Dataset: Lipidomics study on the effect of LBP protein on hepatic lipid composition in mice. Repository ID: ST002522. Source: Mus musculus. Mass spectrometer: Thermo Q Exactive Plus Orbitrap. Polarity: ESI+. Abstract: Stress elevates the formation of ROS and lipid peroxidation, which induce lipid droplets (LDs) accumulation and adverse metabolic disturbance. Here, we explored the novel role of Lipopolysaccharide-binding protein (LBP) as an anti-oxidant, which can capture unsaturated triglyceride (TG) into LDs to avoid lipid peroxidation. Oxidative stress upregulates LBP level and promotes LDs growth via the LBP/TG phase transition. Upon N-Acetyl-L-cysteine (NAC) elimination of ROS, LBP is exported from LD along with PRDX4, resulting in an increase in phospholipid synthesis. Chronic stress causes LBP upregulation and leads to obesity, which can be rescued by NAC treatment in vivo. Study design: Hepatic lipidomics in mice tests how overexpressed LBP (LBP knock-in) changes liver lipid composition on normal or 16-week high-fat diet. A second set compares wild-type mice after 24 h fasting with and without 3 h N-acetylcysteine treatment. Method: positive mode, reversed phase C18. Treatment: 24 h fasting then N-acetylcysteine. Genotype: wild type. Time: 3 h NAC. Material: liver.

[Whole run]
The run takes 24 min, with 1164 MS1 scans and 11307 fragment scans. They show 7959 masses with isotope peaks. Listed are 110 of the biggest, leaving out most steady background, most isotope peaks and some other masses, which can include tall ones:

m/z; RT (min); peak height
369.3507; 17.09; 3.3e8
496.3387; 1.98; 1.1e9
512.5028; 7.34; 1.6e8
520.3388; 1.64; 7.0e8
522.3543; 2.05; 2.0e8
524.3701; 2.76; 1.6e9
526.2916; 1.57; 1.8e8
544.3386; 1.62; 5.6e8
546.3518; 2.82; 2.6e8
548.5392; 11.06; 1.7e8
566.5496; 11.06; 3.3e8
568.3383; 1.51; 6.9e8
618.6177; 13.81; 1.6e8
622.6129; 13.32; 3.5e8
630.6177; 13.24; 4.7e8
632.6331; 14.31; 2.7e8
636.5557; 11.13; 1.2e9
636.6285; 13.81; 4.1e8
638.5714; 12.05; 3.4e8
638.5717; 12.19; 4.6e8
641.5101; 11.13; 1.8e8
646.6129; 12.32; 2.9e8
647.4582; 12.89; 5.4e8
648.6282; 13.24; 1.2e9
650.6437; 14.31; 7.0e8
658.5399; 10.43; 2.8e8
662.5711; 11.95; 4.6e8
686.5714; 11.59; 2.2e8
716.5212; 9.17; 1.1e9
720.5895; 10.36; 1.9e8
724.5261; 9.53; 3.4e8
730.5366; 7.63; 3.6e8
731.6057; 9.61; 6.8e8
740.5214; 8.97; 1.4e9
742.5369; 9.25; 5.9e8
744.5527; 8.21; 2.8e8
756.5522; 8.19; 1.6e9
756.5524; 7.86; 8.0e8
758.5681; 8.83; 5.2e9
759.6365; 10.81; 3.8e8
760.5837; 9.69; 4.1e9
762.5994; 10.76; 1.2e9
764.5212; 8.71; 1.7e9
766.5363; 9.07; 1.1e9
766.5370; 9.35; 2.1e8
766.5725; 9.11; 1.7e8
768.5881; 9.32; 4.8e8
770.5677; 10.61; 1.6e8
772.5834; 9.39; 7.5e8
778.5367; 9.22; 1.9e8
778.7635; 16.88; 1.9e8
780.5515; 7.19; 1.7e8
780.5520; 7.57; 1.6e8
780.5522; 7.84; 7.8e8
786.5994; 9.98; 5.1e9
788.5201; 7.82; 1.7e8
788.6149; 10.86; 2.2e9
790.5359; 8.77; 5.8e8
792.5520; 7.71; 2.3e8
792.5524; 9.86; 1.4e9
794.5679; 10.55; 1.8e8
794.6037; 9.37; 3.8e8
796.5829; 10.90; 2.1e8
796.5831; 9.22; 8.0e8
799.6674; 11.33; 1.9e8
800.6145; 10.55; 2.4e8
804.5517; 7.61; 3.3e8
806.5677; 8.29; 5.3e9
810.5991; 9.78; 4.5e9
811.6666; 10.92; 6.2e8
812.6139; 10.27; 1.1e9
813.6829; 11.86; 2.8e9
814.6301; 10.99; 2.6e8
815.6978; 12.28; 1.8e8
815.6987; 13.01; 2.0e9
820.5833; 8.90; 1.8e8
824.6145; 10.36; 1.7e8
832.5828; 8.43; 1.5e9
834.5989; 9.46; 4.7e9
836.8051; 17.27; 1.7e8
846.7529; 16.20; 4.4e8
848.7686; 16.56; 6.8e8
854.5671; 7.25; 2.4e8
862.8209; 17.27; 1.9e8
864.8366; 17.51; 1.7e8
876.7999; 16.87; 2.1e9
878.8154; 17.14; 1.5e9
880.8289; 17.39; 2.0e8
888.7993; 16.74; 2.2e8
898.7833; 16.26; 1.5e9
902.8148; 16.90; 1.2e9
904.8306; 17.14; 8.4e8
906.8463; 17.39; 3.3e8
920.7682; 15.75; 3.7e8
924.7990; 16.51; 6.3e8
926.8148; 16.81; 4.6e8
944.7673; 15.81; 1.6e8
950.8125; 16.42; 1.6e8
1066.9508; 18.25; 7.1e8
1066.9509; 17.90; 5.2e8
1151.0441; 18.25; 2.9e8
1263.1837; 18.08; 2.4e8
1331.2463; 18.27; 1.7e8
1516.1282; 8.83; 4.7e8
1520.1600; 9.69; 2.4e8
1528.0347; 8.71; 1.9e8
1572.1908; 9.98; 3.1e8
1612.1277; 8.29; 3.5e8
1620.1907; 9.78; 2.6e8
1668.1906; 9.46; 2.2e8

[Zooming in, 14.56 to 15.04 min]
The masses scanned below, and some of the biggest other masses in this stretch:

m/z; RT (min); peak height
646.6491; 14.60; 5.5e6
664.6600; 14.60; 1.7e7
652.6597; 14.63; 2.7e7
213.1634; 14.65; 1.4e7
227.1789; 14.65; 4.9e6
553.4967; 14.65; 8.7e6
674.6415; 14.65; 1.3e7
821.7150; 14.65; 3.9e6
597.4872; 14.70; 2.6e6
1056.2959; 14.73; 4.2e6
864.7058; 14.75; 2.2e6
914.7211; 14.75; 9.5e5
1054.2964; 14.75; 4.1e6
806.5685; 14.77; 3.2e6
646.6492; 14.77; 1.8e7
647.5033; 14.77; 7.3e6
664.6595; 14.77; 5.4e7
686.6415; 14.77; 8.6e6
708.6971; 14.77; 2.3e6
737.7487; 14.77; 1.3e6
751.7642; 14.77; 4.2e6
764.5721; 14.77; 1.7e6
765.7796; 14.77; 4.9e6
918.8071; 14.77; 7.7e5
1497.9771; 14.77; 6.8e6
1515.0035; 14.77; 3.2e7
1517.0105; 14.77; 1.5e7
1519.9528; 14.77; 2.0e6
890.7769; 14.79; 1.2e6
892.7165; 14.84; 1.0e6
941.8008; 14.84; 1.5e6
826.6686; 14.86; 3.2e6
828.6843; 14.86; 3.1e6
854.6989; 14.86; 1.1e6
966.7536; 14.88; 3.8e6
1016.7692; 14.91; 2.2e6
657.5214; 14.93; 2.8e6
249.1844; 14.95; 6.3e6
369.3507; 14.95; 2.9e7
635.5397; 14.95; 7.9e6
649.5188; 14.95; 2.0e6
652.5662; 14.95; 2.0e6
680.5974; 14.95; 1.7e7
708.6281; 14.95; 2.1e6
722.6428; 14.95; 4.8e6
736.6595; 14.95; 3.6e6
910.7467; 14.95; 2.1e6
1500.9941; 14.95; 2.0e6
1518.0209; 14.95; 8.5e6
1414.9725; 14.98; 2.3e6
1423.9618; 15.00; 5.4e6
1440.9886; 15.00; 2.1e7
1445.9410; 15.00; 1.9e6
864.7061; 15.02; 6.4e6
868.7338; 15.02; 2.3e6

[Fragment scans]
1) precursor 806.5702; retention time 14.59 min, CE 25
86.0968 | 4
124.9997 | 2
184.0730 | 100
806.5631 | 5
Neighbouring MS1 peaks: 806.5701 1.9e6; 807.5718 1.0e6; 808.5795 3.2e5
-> Lipid PC 38:6 (C46H80NO8P, [M+H]+); chains and positions are not fixed. (p = 0.97).
Assigned peaks:
  86.0968 = C5H12N+
  184.0730 = C5H15NO4P+
  806.5631 = C46H81NO8P+ precursor

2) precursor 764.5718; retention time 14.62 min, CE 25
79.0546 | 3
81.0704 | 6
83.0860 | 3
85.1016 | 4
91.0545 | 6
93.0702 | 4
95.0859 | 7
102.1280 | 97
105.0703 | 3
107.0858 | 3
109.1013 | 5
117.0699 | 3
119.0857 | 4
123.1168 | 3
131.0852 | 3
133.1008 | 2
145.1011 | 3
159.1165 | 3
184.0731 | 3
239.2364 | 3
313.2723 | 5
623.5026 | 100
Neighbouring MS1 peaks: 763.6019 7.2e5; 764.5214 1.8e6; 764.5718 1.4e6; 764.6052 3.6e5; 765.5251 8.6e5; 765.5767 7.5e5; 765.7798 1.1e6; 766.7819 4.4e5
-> Small ions: 109.1013 C8H13+, 102.1280 C6H16N+, 95.0859 C7H11+, 91.0545 C7H7+, 81.0704 C6H9+. The spectrum may be mixed.

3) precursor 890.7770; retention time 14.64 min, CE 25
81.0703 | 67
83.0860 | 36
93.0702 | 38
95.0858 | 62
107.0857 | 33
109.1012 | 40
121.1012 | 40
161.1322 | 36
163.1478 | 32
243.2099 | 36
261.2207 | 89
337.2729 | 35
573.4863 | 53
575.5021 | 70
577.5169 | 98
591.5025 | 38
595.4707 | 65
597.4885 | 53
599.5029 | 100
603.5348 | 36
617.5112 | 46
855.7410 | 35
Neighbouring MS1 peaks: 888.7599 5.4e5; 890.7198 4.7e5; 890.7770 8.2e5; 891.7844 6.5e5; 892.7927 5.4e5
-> The ion is C55H104NO7+. (p = 0.93).
Assigned peaks:
  81.0703 = C6H9+
  83.0860 = C6H11+
  93.0702 = C7H9+
  95.0858 = C7H11+
  107.0857 = C8H11+
  109.1012 = C8H13+
  121.1012 = C9H13+
  161.1322 = C12H17+
  163.1478 = C12H19+
  261.2207 = C18H29O+
  337.2729 = C21H37O3+
  573.4863 = C37H65O4+
  575.5021 = C37H67O4+
  603.5348 = C39H71O4+

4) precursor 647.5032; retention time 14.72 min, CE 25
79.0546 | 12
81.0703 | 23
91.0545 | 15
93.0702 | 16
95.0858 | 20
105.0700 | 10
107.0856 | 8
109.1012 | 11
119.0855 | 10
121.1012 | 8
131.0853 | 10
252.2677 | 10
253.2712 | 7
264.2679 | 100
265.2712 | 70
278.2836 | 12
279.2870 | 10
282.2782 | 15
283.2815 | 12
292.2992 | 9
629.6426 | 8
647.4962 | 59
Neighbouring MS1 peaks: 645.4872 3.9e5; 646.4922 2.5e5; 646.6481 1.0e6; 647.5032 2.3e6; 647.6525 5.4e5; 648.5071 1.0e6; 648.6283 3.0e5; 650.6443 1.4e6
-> Small ions: 131.0853 C10H11+, 121.1012 C9H13+, 119.0855 C9H11+, 109.1012 C8H13+, 107.0856 C8H11+, 105.0700 C8H9+, 95.0858 C7H11+, 93.0702 C7H9+, 91.0545 C7H7+, 81.0703 C6H9+, 79.0546 C6H7+. Possible markers: 91.0545 (benzyl or tropylium).

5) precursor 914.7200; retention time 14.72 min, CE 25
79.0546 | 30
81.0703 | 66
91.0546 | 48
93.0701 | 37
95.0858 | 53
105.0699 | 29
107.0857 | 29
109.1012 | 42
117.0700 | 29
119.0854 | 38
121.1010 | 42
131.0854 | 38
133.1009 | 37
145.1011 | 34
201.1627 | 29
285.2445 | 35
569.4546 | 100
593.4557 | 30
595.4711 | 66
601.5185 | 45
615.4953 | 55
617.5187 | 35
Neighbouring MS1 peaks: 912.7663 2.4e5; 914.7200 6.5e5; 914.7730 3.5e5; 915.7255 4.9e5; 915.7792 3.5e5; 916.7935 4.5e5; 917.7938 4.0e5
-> The ion is C59H96NO6+. (p = 0.99). Class: Glycerolipids.
Assigned peaks:
  79.0546 = C6H7+
  81.0703 = C6H9+
  91.0546 = C7H7+
  93.0701 = C7H9+
  95.0858 = C7H11+
  105.0699 = C8H9+
  107.0857 = C8H11+
  109.1012 = C8H13+
  117.0700 = C9H9+
  119.0854 = C9H11+
  121.1010 = C9H13+
  131.0854 = C10H11+
  133.1009 = C10H13+
  145.1011 = C11H13+
  285.2445 = C20H31N+•
  593.4557 = C39H61O4+
  595.4711 = C39H63O4+
  601.5185 = C39H69O4+
  617.5187 = C42H67NO2+•

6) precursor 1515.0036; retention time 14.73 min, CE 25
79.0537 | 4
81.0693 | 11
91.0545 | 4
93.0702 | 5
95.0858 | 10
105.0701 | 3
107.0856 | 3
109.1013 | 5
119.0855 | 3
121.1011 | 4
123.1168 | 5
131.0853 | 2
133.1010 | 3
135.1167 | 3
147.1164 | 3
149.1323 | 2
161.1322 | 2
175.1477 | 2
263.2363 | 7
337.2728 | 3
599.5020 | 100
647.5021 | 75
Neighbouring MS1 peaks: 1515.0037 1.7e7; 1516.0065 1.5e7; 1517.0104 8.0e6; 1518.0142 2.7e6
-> Ion formula probably C85H146NO17P2+. Much of the strong signal is not assigned to this ion.

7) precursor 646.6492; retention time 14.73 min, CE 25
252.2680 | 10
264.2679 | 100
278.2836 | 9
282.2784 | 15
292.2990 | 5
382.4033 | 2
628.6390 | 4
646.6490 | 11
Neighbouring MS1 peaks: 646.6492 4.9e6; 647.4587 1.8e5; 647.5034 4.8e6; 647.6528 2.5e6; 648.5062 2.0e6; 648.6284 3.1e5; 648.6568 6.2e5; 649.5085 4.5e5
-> The ion is C43H84NO2+. (p = 1.00). Class: Sphingolipids.
Assigned peaks:
  252.2680 = C17H34N+
  264.2679 = C18H34N+
  278.2836 = C19H36N+
  282.2784 = C18H36NO+
  646.6490 = C43H84NO2+ precursor

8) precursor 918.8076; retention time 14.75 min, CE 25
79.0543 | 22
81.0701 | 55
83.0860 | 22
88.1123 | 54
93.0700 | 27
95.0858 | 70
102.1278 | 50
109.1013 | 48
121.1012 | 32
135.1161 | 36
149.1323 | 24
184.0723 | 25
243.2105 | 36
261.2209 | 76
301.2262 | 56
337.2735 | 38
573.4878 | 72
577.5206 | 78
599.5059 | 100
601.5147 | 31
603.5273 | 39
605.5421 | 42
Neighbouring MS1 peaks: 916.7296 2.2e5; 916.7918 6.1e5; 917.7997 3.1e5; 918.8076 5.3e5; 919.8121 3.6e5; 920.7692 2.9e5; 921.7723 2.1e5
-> Ion formula probably C57H108NO7+. A better scan would help confirm this. (p = 0.85).
Assigned peaks:
  79.0543 = C6H7+
  81.0701 = C6H9+
  83.0860 = C6H11+
  93.0700 = C7H9+
  95.0858 = C7H11+
  109.1013 = C8H13+
  121.1012 = C9H13+
  135.1161 = C10H15+
  149.1323 = C11H17+
  243.2105 = C18H27+
  261.2209 = C18H29O+
  337.2735 = C21H37O3+
  573.4878 = C37H65O4+
  577.5206 = C37H69O4+

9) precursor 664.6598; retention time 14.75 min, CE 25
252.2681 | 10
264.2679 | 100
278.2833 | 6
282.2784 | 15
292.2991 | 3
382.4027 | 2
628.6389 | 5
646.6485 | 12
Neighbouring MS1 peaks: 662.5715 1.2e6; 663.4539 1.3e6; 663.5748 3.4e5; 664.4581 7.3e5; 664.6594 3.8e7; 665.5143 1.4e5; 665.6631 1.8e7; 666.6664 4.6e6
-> ceramide; Cer 18:1;O2/25:0; C43H85NO3; [M+H]+. Double-bond positions are not determined.
Assigned peaks:
  252.2681 = C17H34N+
  264.2679 = C18H34N+
  282.2784 = C18H36NO+
  628.6389 = C43H82NO+ (2 H2O lost)
  646.6485 = C43H84NO2+ (H2O lost)

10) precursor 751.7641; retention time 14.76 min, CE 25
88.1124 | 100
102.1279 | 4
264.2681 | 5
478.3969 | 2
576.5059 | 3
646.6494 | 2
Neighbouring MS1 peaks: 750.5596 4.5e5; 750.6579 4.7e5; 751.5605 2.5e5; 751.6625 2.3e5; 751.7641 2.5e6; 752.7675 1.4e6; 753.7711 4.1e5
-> Small ions: 88.1124 C5H14N+. Formula candidates: C48H99N2O3+ 0.46.

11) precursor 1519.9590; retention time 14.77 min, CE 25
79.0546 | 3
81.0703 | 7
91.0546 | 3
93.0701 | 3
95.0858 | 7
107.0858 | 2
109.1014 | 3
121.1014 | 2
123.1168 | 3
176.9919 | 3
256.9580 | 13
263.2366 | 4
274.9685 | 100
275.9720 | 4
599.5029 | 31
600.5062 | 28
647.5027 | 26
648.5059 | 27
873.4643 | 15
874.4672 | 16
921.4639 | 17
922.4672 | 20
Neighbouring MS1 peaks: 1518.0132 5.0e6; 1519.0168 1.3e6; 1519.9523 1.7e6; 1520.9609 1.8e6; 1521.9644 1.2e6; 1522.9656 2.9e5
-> Likely the lipid CL 76:12 (C85H142O17P2, [M+Na]+). Much of the strong signal is not assigned to this ion.

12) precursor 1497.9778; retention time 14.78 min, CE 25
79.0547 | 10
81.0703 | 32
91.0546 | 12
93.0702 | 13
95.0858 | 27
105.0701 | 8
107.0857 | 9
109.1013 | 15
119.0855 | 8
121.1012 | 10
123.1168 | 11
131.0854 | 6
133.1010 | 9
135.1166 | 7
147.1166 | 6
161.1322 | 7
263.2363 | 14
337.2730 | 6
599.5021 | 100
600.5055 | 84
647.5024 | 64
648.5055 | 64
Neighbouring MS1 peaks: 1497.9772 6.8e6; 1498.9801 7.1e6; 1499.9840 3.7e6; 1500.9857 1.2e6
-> The ion is C85H143O17P2+. Much of the strong signal is not assigned to this ion.

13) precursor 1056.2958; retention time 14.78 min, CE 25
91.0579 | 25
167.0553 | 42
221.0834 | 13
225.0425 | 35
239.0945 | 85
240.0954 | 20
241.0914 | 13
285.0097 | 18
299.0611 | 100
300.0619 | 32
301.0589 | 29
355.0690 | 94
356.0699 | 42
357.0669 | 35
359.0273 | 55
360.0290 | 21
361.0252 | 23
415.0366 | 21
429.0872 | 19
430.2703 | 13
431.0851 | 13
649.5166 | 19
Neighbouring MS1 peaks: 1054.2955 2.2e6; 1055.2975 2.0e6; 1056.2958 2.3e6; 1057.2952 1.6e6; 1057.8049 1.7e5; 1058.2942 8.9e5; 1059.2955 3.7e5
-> Likely siloxane background ion. (p = 0.95)

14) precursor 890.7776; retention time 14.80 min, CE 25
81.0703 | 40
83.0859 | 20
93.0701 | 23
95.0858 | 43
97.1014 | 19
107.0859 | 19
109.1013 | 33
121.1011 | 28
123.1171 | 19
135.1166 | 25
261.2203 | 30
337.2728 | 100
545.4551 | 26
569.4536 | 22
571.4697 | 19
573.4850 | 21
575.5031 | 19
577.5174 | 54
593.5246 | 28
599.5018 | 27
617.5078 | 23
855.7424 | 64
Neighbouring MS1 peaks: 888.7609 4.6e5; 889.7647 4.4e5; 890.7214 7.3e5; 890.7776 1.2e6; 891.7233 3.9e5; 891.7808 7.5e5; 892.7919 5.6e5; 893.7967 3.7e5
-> Ion formula probably C55H104NO7+.
Assigned peaks:
  81.0703 = C6H9+
  83.0859 = C6H11+
  93.0701 = C7H9+
  95.0858 = C7H11+
  97.1014 = C7H13+
  107.0859 = C8H11+
  109.1013 = C8H13+
  121.1011 = C9H13+
  123.1171 = C9H15+
  135.1166 = C10H15+
  337.2728 = C21H37O3+
  545.4551 = C35H61O4+
  575.5031 = C37H67O4+
  577.5174 = C37H69O4+
  855.7424 = C55H99O6+ (H2O + NH3 lost)

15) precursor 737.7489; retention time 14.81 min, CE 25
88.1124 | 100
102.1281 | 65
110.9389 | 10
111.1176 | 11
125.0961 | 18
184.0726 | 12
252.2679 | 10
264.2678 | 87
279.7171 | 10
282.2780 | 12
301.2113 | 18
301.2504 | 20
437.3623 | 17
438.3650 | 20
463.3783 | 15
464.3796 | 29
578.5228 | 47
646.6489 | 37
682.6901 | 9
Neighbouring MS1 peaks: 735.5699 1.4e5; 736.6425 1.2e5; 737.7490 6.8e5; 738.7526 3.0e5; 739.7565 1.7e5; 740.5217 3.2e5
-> Small ions: 111.1176 C8H15+, 102.1281 C6H16N+, 88.1124 C5H14N+.

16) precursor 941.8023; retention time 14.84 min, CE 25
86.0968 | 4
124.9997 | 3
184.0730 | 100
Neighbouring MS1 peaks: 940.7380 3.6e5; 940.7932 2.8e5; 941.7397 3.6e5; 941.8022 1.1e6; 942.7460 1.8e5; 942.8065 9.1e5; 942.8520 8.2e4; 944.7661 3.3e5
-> Ion formula probably C55H110N2O7P+. (p = 0.72).
Assigned peaks:
  86.0968 = C5H12N+
  184.0730 = C5H15NO4P+

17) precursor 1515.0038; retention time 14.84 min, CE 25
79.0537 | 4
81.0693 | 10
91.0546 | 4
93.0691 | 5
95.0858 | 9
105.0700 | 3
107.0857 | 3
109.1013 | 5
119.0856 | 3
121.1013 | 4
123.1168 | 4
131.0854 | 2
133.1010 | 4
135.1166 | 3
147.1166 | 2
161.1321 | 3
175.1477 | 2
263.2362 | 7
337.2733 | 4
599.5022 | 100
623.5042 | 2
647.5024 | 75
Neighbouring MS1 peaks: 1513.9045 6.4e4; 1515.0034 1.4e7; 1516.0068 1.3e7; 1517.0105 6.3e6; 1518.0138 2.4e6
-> Ion formula probably C85H146NO17P2+. Much of the strong signal is not assigned to this ion.

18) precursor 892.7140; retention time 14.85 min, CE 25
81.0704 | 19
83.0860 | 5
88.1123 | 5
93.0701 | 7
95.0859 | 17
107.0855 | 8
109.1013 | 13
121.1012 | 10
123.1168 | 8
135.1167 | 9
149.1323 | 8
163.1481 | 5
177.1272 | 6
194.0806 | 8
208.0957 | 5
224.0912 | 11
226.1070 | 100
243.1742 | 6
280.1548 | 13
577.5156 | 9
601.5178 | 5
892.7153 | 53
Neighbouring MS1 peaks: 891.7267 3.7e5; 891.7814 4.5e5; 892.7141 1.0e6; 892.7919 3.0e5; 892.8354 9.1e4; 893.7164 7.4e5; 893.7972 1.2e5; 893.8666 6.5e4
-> Small ions: 163.1481 C12H19+, 149.1323 C11H17+, 135.1167 C10H15+, 123.1168 C9H15+, 121.1012 C9H13+, 109.1013 C8H13+, 107.0855 C8H11+, 95.0859 C7H11+, 93.0701 C7H9+, 88.1123 C5H14N+, 83.0860 C6H11+, 81.0704 C6H9+.

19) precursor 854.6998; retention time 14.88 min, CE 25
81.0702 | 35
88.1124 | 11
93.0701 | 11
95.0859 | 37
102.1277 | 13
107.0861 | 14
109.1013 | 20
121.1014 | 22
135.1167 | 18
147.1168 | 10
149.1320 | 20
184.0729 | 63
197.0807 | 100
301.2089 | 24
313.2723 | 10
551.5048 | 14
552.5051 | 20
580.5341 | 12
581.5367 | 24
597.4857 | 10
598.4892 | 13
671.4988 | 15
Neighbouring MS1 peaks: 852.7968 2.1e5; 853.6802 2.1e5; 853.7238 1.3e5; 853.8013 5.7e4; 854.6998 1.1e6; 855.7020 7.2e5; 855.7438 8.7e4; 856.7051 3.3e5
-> [M+H]+ of PC O-42:3, C50H96NO7P (rule-based lipid annotation).
Assigned peaks:
  81.0702 = C6H9+
  88.1124 = C5H14N+
  93.0701 = C7H9+
  95.0859 = C7H11+
  102.1277 = C6H16N+
  107.0861 = C8H11+
  109.1013 = C8H13+
  121.1014 = C9H13+
  135.1167 = C10H15+
  147.1168 = C11H15+
  149.1320 = C11H17+
  184.0729 = C5H15NO4P+
  197.0807 = C10H13O4+
  551.5048 = C35H67O4+
  597.4857 = C32H70O7P+

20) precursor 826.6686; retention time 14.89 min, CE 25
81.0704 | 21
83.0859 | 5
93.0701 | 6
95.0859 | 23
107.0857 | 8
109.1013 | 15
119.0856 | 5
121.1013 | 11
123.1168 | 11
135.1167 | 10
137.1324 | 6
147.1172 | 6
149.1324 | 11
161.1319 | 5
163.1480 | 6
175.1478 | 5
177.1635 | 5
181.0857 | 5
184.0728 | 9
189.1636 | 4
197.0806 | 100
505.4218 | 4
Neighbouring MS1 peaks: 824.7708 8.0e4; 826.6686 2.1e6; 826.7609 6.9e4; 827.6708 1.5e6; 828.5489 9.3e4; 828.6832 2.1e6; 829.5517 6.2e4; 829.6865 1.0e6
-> Small ions: 163.1480 C12H19+, 149.1324 C11H17+, 147.1172 C11H15+, 137.1324 C10H17+, 135.1167 C10H15+, 123.1168 C9H15+, 121.1013 C9H13+, 119.0856 C9H11+, 109.1013 C8H13+, 107.0857 C8H11+, 95.0859 C7H11+, 93.0701 C7H9+, 81.0704 C6H9+.

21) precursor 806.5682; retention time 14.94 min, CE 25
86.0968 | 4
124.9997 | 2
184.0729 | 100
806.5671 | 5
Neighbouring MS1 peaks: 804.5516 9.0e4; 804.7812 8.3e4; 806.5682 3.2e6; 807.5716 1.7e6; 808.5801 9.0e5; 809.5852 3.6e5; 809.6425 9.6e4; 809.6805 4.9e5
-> Lipid PC 38:6 (C46H80NO8P, [M+H]+); chains and positions are not fixed. (p = 0.97).
Assigned peaks:
  86.0968 = C5H12N+
  184.0729 = C5H15NO4P+
  806.5671 = C46H81NO8P+ precursor

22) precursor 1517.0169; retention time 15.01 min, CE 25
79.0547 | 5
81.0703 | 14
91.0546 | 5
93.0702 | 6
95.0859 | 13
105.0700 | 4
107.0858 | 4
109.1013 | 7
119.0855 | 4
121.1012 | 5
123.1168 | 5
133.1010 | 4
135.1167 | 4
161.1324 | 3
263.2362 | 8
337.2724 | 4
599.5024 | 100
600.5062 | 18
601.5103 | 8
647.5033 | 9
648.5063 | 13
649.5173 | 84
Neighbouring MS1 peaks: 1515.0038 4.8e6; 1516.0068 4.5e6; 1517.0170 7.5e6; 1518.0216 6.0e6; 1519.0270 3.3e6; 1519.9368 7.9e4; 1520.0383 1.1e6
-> Ion formula probably C85H148NO17P2+. Much of the strong signal is not assigned to this ion.

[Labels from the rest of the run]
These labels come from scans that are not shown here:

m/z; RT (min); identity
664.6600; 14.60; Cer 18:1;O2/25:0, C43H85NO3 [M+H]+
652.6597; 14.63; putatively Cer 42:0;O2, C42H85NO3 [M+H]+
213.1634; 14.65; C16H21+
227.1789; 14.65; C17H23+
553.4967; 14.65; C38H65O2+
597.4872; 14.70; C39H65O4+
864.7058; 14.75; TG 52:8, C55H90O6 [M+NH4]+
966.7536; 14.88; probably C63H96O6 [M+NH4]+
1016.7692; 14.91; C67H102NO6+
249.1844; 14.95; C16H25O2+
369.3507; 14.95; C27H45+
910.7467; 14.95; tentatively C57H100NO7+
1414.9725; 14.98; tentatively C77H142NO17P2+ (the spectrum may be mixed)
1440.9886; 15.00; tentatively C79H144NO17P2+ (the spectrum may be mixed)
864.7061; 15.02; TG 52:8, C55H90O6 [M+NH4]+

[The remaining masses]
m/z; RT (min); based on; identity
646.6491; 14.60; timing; probably [M+H-H2O]+ of the molecule that gives 664.6600 (Cer 18:1;O2/25:0)
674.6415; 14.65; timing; probably [M+Na]+ of the molecule that gives 652.6597 (putatively Cer 42:0;O2)
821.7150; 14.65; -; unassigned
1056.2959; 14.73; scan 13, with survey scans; probably an isotope peak of 1054.2964
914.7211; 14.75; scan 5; C59H96NO6+
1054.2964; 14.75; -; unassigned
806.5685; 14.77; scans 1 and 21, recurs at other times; PC 38:6, C46H80NO8P [M+H]+ (perhaps background, or a peak's tail)
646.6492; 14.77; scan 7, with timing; probably [M+H-H2O]+ of the molecule that gives 664.6595 (Cer 18:1;O2/25:0)
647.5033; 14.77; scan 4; unassigned
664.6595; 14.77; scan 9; Cer 18:1;O2/25:0, C43H85NO3 [M+H]+
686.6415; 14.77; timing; probably [M+Na]+ of the molecule that gives 664.6595 (Cer 18:1;O2/25:0)
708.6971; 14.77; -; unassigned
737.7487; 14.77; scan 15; unassigned
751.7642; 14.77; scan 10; unassigned
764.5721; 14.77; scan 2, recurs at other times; unassigned (perhaps background, or a peak's tail)
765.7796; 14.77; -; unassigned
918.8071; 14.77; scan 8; tentatively C57H108NO7+
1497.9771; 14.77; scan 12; probably C85H143O17P2+ (the spectrum may be mixed)
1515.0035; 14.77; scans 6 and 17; tentatively C85H146NO17P2+ (the spectrum may be mixed)
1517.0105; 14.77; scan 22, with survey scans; probably an isotope peak of 1515.0035, and not the ion that its scan alone suggests
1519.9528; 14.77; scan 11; likely CL 76:12, C85H142O17P2 [M+Na]+ (the spectrum may be mixed)
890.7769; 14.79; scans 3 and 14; C55H104NO7+
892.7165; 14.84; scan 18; unassigned
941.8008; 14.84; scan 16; tentatively C55H110N2O7P+
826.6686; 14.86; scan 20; unassigned
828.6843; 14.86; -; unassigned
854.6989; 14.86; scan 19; PC O-42:3, C50H96NO7P [M+H]+
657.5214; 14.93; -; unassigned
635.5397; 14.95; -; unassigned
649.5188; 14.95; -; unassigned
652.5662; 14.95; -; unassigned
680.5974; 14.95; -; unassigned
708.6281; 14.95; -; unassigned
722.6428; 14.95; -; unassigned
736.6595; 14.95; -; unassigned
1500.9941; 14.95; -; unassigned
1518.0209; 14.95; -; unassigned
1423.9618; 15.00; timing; probably [M+H]+ of the molecule that gives 1440.9886 (tentatively C79H140O17P2)
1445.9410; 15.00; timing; probably [M+Na]+ of the molecule that gives 1440.9886 (tentatively C79H140O17P2)
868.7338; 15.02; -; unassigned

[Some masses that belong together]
- At 14.60 min, 2 masses probably come from one molecule, Cer 18:1;O2/25:0 (C43H85NO3): 664.6600 [M+H]+ and 646.6491 [M+H-H2O]+.
- At 14.63 min, 2 masses probably come from one molecule, putatively Cer 42:0;O2 (C42H85NO3): 652.6597 [M+H]+ and 674.6415 [M+Na]+.
- At 14.77 min, 3 masses probably come from one molecule, Cer 18:1;O2/25:0 (C43H85NO3): 664.6595 [M+H]+, 686.6415 [M+Na]+ and 646.6492 [M+H-H2O]+.
- At 15.00 min, 3 masses probably come from one molecule, C79H140O17P2: 1440.9886 [M+NH4]+, 1423.9618 [M+H]+ and 1445.9410 [M+Na]+.